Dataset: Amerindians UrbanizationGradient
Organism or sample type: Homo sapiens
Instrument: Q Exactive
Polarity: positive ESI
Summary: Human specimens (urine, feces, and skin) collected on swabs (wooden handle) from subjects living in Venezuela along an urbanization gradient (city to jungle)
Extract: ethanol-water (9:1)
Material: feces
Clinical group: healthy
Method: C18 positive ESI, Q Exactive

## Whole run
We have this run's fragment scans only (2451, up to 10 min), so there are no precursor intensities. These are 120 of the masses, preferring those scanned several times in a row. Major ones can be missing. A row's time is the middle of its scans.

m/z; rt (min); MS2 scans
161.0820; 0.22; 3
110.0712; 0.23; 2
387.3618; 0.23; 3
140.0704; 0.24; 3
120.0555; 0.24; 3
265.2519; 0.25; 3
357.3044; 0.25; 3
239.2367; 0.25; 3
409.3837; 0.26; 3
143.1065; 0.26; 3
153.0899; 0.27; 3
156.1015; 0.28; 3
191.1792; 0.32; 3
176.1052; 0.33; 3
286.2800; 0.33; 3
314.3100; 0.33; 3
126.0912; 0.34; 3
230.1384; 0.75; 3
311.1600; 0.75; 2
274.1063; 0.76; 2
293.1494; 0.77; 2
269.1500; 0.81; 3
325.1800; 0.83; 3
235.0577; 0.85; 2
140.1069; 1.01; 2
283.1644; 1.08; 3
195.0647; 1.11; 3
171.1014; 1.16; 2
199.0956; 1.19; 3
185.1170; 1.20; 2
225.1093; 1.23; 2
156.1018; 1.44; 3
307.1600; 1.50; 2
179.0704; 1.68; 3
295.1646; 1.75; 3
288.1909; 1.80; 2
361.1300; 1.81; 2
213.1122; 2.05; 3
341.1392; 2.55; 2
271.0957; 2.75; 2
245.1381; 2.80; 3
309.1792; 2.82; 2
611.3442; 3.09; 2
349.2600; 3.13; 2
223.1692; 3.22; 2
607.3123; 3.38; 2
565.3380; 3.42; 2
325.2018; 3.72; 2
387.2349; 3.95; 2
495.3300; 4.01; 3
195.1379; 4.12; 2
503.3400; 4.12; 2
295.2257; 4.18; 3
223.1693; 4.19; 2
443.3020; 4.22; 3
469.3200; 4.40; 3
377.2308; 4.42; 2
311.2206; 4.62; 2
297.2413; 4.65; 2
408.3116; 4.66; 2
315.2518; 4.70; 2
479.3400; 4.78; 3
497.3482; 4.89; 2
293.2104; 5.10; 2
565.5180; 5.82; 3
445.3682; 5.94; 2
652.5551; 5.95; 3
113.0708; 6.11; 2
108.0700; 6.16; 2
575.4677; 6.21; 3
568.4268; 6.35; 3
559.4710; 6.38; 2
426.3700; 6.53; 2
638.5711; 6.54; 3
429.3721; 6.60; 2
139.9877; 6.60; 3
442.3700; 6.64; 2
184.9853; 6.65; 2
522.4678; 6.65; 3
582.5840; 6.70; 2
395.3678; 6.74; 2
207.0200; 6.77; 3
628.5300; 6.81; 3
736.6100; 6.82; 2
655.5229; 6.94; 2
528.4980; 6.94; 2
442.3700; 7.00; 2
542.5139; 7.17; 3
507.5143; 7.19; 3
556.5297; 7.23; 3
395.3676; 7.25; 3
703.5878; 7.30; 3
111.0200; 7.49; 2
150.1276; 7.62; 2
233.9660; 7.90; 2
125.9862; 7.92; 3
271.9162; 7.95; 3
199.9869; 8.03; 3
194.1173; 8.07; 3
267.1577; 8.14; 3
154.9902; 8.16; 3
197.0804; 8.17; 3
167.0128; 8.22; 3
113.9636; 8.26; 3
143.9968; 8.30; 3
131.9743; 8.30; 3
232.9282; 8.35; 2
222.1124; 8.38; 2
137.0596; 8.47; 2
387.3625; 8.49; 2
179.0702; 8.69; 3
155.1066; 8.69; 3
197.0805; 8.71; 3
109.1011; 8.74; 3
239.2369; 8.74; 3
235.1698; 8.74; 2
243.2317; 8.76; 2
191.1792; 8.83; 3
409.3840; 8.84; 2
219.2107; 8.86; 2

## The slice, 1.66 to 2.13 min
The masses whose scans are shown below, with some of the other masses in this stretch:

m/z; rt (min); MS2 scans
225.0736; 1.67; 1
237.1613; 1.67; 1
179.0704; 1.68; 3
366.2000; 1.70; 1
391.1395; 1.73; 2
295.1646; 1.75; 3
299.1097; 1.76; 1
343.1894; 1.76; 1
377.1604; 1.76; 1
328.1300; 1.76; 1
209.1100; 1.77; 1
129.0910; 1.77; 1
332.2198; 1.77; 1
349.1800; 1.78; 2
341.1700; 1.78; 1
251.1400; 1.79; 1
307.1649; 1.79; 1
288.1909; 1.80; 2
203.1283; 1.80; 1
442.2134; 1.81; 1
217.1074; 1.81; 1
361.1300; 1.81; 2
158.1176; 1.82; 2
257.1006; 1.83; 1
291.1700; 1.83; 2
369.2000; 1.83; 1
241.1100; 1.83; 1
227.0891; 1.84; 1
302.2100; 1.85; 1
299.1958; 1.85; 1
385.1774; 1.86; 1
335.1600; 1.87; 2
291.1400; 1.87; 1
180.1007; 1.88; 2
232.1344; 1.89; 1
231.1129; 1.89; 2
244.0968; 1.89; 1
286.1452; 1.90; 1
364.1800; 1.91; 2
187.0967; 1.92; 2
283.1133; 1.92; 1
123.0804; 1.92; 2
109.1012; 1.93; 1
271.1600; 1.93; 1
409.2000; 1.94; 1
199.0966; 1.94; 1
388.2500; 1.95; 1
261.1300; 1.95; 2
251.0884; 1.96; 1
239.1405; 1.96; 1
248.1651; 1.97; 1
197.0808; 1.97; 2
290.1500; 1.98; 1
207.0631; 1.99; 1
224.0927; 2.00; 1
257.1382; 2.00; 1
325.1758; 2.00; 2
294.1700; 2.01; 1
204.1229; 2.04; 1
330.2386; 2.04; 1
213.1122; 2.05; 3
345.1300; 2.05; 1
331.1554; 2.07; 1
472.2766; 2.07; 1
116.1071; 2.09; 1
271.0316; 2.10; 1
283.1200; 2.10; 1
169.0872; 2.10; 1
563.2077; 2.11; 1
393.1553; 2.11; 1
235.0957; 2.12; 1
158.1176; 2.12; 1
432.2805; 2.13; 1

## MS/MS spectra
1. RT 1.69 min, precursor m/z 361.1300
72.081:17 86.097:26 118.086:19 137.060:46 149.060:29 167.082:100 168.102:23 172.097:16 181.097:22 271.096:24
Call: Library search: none. Candidate ion formulas, none certain: C18H22N2O4P+ 0.17. Fragments with one fitting formula: 118.086 C5H12NO2+, 86.097 C5H12N+, 72.081 C4H10N+. Possible markers: 86.097 (leucine or isoleucine immonium).

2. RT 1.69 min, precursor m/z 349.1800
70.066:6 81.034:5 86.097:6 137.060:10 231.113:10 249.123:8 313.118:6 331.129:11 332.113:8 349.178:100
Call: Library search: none. No confident formula. Fragments with one fitting formula: 86.097 C5H12N+, 70.066 C4H8N+. Possible markers: 86.097 (leucine or isoleucine immonium), 70.066 (proline immonium).

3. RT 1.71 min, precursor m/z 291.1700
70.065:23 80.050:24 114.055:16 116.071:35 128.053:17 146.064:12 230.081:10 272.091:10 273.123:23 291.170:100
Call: C16H23N2O3+; most likely C16H22N2O3 as [M+H]+. No structure assigned.
Fragment ions: m/z 291.170 precursor | m/z 116.071 C5H10NO2+ | m/z 114.055 C5H8NO2+ | m/z 80.050 C5H6N+ | m/z 70.065 C4H8N+

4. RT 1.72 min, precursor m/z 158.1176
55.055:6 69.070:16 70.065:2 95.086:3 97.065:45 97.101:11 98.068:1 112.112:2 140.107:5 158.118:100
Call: Ion formula C8H16NO2+; adduct and structure open.
Fragment ions: m/z 158.118 precursor | m/z 140.107 C8H14NO+ (loss of H2O) | m/z 112.112 C7H14N+ (loss of CH2O2) | m/z 97.101 C7H13+ (loss of CH3NO2) | m/z 97.065 C6H9O+ (loss of C2H7NO) | m/z 95.086 C7H11+ (loss of CH5NO2) | m/z 70.065 C4H8N+ (loss of C4H8O2) | m/z 69.070 C5H9+ (loss of C3H7NO2) | m/z 55.055 C4H7+

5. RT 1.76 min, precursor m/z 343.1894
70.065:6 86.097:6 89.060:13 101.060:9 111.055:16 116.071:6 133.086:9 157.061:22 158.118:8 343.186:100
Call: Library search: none. No confident formula. Fragments with one fitting formula: 116.071 C5H10NO2+, 111.055 C5H7N2O+, 89.060 C4H9O2+, 86.097 C5H12N+, 70.065 C4H8N+. Possible markers: 89.060 (polyethylene glycol unit), 86.097 (leucine or isoleucine immonium), 70.065 (proline immonium).

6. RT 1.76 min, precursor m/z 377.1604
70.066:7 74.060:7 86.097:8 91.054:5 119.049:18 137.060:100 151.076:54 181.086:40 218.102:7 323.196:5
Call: C20H25O7+; most likely C20H24O7 as [M+H]+. No structure assigned.
Fragment ions: m/z 181.086 C10H13O3+ | m/z 151.076 C9H11O2+ | m/z 137.060 C8H9O2+ | m/z 119.049 C8H7O+ | m/z 91.054 C7H7+

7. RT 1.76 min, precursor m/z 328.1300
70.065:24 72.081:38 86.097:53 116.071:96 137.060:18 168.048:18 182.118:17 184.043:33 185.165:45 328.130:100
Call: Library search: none. No confident formula. Fragments with one fitting formula: 116.071 C5H10NO2+, 86.097 C5H12N+, 72.081 C4H10N+, 70.065 C4H8N+. Possible markers: 86.097 (leucine or isoleucine immonium), 70.065 (proline immonium).

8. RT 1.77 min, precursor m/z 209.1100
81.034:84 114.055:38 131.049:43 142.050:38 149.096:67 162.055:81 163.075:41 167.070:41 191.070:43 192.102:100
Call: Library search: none. No confident formula.

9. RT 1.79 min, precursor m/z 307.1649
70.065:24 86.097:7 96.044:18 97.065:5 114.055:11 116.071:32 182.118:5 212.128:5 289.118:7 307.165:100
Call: Ion formula C16H23N2O4+; adduct and structure open.
Fragment ions: m/z 307.165 precursor | m/z 212.128 C11H18NO3+ (loss of C5H5NO) | m/z 182.118 C10H16NO2+ | m/z 116.071 C5H10NO2+ | m/z 114.055 C5H8NO2+ | m/z 97.065 C6H9O+ | m/z 96.044 C5H6NO+ | m/z 86.097 C5H12N+ | m/z 70.065 C4H8N+

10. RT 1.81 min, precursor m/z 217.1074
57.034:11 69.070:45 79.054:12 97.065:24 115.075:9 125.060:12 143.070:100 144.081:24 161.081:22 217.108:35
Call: Ion formula probably C10H17O5+.
Fragment ions: m/z 217.108 precursor | m/z 161.081 C7H13O4+ (loss of C3H4O) | m/z 143.070 C7H11O3+ (loss of C3H6O2) | m/z 125.060 C7H9O2+ (loss of C3H8O3) | m/z 115.075 C6H11O2+ | m/z 97.065 C6H9O+ | m/z 79.054 C6H7+ | m/z 69.070 C5H9+ | m/z 57.034 C3H5O+

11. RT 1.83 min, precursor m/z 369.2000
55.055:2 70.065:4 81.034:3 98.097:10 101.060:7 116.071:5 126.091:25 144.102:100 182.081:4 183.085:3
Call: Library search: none. Candidate ion formulas, none certain: C18H29N2O6+ 0.10. Fragments with one fitting formula: 98.097 C6H12N+.

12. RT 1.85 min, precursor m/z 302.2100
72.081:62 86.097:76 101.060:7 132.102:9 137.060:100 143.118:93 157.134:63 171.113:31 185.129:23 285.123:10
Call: C14H28N3O4+; most likely C14H27N3O4 as [M+H]+. No structure assigned.
Fragment ions: m/z 185.129 C9H17N2O2+ | m/z 171.113 C8H15N2O2+ | m/z 157.134 C8H17N2O+ | m/z 143.118 C7H15N2O+ | m/z 137.060 C8H9O2+ | m/z 132.102 C6H14NO2+ | m/z 101.060 C5H9O2+ | m/z 86.097 C5H12N+ | m/z 72.081 C4H10N+

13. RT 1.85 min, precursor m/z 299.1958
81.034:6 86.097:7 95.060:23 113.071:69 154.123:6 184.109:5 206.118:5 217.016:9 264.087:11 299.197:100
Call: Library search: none. Candidate ion formulas, none certain: C15H27N2O4+ 0.19. Fragments with one fitting formula: 113.071 C5H9N2O+, 95.060 C5H7N2+, 86.097 C5H12N+.

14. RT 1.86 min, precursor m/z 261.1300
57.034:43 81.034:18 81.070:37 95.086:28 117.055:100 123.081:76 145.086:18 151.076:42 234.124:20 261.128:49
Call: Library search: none. No confident formula. Fragments with one fitting formula: 95.086 C7H11+, 81.070 C6H9+, 57.034 C3H5O+.

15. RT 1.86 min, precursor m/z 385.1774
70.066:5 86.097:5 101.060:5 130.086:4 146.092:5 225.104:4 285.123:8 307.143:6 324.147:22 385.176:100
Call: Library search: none. No confident formula. Fragments with one fitting formula: 86.097 C5H12N+, 70.066 C4H8N+. Possible markers: 86.097 (leucine or isoleucine immonium), 70.066 (proline immonium).

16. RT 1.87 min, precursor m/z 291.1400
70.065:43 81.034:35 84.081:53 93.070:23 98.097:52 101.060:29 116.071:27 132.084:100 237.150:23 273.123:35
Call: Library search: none. No confident formula. Fragments with one fitting formula: 93.070 C7H9+, 84.081 C5H10N+, 70.065 C4H8N+. Possible markers: 84.081 (lysine or pipecolate immonium), 70.065 (proline immonium).

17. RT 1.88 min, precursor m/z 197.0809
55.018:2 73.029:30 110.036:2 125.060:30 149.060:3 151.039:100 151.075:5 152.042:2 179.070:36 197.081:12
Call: Tentatively beta-Hydroxypropiovanillone, COc1cc(C(=O)CCO)ccc1O (C10H12O4, [M+H]+). Class: Organooxygen compounds.
Ranked candidates for C10H12O4 [M+H]+: beta-Hydroxypropiovanillone, COc1cc(C(=O)CCO)ccc1O 0.57 | 3-hydroxy-1-(3-hydroxy-4-methoxyphenyl)propan-1-one, COc1ccc(C(=O)CCO)cc1O 0.03 | other 0.40
Fragment ions: m/z 197.081 precursor | m/z 179.070 C10H11O3+ (loss of H2O) | m/z 151.075 C9H11O2+ (loss of CH2O2) | m/z 151.039 C8H7O3+ (loss of C2H6O) | m/z 125.060 C7H9O2+ (loss of C3H4O2) | m/z 73.029 C3H5O2+

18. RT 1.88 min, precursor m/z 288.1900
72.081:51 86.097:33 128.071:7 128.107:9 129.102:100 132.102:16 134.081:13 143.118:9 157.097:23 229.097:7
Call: C13H26N3O4+; most likely C13H25N3O4 as [M+H]+. No structure assigned. Class: Carboxylic acids and derivatives.
Ranked candidates for C13H25N3O4 [M+H]+: Gly-Val-Leu, CC(C)CC(NC(=O)C(NC(=O)CN)C(C)C)C(=O)O 0.31 | Gly-Val-Ile, CCC(C)C(NC(=O)C(NC(=O)CN)C(C)C)C(=O)O 0.07 | other 0.62
Fragment ions: m/z 157.097 C7H13N2O2+ | m/z 143.118 C7H15N2O+ | m/z 134.081 C5H12NO3+ | m/z 132.102 C6H14NO2+ | m/z 129.102 C6H13N2O+ | m/z 128.107 C7H14NO+ | m/z 128.071 C6H10NO2+ | m/z 86.097 C5H12N+ | m/z 72.081 C4H10N+

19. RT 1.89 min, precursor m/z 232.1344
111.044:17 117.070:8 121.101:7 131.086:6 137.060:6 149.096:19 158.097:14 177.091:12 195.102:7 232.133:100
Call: Ion formula probably C14H18NO2+. A better scan would help confirm this.
Fragment ions: m/z 232.133 precursor | m/z 177.091 C11H13O2+ (loss of C3H5N) | m/z 158.097 C11H12N+ (loss of C3H6O2) | m/z 149.096 C10H13O+ (loss of C4H5NO) | m/z 137.060 C8H9O2+ (loss of C6H9N) | m/z 131.086 C10H11+ | m/z 117.070 C9H9+ | m/z 111.044 C6H7O2+

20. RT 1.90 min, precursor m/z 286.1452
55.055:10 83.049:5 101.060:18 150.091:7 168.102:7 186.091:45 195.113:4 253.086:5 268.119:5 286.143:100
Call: Ion formula C17H20NO3+; adduct and structure open.
Fragment ions: m/z 286.143 precursor | m/z 186.091 C12H12NO+ | m/z 168.102 C9H14NO2+ | m/z 150.091 C9H12NO+ | m/z 101.060 C5H9O2+ | m/z 83.049 C5H7O+ | m/z 55.055 C4H7+

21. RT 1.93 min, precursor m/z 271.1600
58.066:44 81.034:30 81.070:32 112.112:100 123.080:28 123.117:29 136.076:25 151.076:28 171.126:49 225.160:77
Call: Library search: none. No confident formula. Fragments with one fitting formula: 112.112 C7H14N+, 58.066 C3H8N+.

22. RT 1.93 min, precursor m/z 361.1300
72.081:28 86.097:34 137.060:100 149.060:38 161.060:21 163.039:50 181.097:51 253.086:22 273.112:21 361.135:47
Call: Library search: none. Candidate ion formulas, none certain: C18H22N2O4P+ 0.18. Fragments with one fitting formula: 86.097 C5H12N+, 72.081 C4H10N+. Possible markers: 86.097 (leucine or isoleucine immonium).

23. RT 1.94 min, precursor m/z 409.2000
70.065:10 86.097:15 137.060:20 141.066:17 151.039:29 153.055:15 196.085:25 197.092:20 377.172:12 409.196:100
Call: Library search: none. Candidate ion formulas, none certain: C17H33N2O7S+ 0.45. Fragments with one fitting formula: 141.066 C6H9N2O2+, 86.097 C5H12N+, 70.065 C4H8N+. Possible markers: 86.097 (leucine or isoleucine immonium), 70.065 (proline immonium).

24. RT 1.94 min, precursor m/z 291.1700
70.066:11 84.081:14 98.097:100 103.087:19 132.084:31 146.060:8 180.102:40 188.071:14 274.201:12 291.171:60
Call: C16H23N2O3+; most likely C16H22N2O3 as [M+H]+. No structure assigned.
Ranked candidates for C16H22N2O3 [M+H]+: ethyl piperidinoacetylaminobenzoate, CCOC(=O)c1ccc(NC(=O)CN2CCCCC2)cc1 0.19 | 2-(azepane-2-carbonylamino)-3-phenylpropanoic acid, O=C(O)C(Cc1ccccc1)NC(=O)C1CCCCCN1 0.07 | NC1(C(=O)NC(Cc2ccccc2)C(=O)O)CCCCC1 (in silico) 0.03 | other 0.71
Fragment ions: m/z 291.171 precursor | m/z 188.071 C11H10NO2+ | m/z 180.102 C10H14NO2+ | m/z 146.060 C9H8NO+ | m/z 103.087 C4H11N2O+ | m/z 98.097 C6H12N+ | m/z 84.081 C5H10N+ | m/z 70.066 C4H8N+

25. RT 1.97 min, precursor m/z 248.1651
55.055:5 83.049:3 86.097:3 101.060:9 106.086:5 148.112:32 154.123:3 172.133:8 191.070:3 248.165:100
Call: Ion formula probably C15H22NO2+.
Fragment ions: m/z 248.165 precursor | m/z 172.133 C9H18NO2+ (loss of C6H4) | m/z 154.123 C9H16NO+ (loss of C6H6O) | m/z 148.112 C10H14N+ | m/z 106.086 C4H12NO2+ | m/z 101.060 C5H9O2+ | m/z 86.097 C5H12N+ | m/z 83.049 C5H7O+ | m/z 55.055 C4H7+

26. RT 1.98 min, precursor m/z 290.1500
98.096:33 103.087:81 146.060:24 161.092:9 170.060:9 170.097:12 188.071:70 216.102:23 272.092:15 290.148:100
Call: C15H20N3O3+; most likely C15H19N3O3 as [M+H]+. No structure assigned.
Fragment ions: m/z 290.148 precursor | m/z 216.102 C13H14NO2+ (loss of C2H6N2O) | m/z 188.071 C11H10NO2+ | m/z 170.097 C12H12N+ | m/z 170.060 C11H8NO+ | m/z 161.092 C6H13N2O3+ | m/z 146.060 C9H8NO+ | m/z 103.087 C4H11N2O+ | m/z 98.096 C6H12N+

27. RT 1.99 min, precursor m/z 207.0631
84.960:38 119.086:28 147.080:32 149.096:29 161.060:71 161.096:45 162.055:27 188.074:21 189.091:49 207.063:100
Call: Ion formula probably C9H12NaO4+. The call may need more than this one scan.

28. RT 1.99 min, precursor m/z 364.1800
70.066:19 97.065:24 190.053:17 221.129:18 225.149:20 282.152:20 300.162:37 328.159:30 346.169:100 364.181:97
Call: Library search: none. No confident formula. Neutral losses: H2O to 346.169, 2 H2O to 328.159. Fragments with one fitting formula: 70.066 C4H8N+. Possible markers: 70.066 (proline immonium).

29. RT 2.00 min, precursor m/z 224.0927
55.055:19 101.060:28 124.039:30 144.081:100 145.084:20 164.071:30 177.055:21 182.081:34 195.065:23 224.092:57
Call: Ion formula probably C11H14NO4+.
Fragment ions: m/z 224.092 precursor | m/z 195.065 C10H11O4+ (loss of CH3N) | m/z 182.081 C9H12NO3+ (loss of C2H2O) | m/z 177.055 C10H9O3+ (loss of CH5NO) | m/z 164.071 C9H10NO2+ (loss of C2H4O2) | m/z 144.081 C10H10N+ (loss of CH4O4) | m/z 124.039 C6H6NO2+ | m/z 101.060 C5H9O2+ | m/z 55.055 C4H7+

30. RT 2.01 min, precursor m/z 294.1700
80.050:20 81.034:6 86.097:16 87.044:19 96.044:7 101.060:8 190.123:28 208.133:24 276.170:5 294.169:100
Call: Ion formula probably C16H24NO4+.
Fragment ions: m/z 294.169 precursor | m/z 208.133 C12H18NO2+ (loss of C4H6O2) | m/z 190.123 C12H16NO+ | m/z 101.060 C5H9O2+ | m/z 96.044 C5H6NO+ | m/z 87.044 C4H7O2+ | m/z 86.097 C5H12N+ | m/z 81.034 C5H5O+ | m/z 80.050 C5H6N+

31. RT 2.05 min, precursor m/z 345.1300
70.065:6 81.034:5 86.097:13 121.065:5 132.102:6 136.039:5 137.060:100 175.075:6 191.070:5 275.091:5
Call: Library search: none. No confident formula. Fragments with one fitting formula: 86.097 C5H12N+, 70.065 C4H8N+.

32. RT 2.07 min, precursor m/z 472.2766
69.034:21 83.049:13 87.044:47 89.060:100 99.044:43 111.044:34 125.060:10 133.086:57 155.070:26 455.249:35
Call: C20H42NO11+; most likely C20H38O11 as [M+NH4]+. No structure assigned.
Ranked candidates for C20H38O11 [M+NH4]+: OCCOCCOCCOCCOC1COC2C(OCCOCCOCCO)COC12 (in silico) 0.12 | OCCOCCOCCOCCOC=COC=COCCOCCOCCOCCO (in silico) 0.03 | other 0.85
Fragment ions: m/z 455.249 C20H39O11+ (loss of NH3) | m/z 155.070 C8H11O3+ | m/z 125.060 C7H9O2+ | m/z 111.044 C6H7O2+ | m/z 99.044 C5H7O2+ | m/z 89.060 C4H9O2+ | m/z 87.044 C4H7O2+ | m/z 83.049 C5H7O+ | m/z 69.034 C4H5O+

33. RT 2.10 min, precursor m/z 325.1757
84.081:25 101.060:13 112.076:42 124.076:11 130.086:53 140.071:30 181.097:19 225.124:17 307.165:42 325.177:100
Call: Ion formula C16H25N2O5+; adduct and structure open.
Fragment ions: m/z 325.177 precursor | m/z 307.165 C16H23N2O4+ (loss of H2O) | m/z 225.124 C11H17N2O3+ | m/z 181.097 C9H13N2O2+ | m/z 140.071 C7H10NO2+ | m/z 130.086 C6H12NO2+ | m/z 124.076 C7H10NO+ | m/z 112.076 C6H10NO+ | m/z 101.060 C5H9O2+ | m/z 84.081 C5H10N+

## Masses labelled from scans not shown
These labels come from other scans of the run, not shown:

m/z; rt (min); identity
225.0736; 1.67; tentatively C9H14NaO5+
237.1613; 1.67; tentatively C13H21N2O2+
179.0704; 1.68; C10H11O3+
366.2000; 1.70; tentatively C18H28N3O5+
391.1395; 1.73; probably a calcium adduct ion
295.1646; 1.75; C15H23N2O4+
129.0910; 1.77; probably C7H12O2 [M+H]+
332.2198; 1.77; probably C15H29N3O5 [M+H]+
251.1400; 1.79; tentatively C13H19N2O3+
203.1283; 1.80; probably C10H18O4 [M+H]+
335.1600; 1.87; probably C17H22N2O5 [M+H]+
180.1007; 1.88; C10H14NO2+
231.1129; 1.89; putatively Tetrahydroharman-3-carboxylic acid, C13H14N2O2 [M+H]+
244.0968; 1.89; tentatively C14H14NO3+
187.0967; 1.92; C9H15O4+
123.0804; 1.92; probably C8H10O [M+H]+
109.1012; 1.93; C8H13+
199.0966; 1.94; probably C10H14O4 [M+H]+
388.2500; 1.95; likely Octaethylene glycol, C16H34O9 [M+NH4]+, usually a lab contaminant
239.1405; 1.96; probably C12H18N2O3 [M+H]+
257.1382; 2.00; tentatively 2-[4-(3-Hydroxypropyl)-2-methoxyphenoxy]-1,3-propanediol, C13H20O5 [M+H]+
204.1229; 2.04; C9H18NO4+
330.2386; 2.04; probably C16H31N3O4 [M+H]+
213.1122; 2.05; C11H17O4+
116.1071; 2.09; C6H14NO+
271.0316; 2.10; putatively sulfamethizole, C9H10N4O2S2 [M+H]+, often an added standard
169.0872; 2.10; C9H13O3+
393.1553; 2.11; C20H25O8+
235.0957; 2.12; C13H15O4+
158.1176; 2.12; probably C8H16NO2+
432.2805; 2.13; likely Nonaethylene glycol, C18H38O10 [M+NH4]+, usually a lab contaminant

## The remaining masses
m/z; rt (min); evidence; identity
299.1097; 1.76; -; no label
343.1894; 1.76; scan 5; no label
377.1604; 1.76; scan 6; probably C20H24O7 [M+H]+
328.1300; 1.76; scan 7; no label
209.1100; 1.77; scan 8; no label
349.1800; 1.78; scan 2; no label
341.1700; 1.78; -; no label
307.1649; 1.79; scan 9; C16H23N2O4+
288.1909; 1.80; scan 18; probably C13H25N3O4 [M+H]+
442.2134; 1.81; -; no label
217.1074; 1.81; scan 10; tentatively C10H17O5+
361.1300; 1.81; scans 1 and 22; no label
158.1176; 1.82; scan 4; C8H16NO2+
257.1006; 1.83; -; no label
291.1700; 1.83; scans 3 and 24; probably C16H22N2O3 [M+H]+
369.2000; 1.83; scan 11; no label
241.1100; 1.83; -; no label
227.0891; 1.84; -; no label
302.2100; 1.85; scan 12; probably C14H27N3O4 [M+H]+
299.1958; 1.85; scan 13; no label
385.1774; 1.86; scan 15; no label
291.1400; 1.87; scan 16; no label
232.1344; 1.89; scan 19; tentatively C14H18NO2+
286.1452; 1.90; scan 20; C17H20NO3+
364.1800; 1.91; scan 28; no label
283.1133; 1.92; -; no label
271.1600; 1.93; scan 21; no label
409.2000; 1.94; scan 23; no label
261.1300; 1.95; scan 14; no label
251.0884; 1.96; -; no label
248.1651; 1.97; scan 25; tentatively C15H22NO2+
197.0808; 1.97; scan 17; tentatively beta-Hydroxypropiovanillone, C10H12O4 [M+H]+
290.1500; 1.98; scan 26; probably C15H19N3O3 [M+H]+
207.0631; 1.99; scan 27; tentatively C9H12NaO4+
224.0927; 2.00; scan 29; tentatively C11H14NO4+
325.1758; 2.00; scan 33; C16H25N2O5+
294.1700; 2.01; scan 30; tentatively C16H24NO4+
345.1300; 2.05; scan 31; no label
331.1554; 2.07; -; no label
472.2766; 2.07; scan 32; probably C20H38O11 [M+NH4]+, in a PEG-type series, so probably a contaminant
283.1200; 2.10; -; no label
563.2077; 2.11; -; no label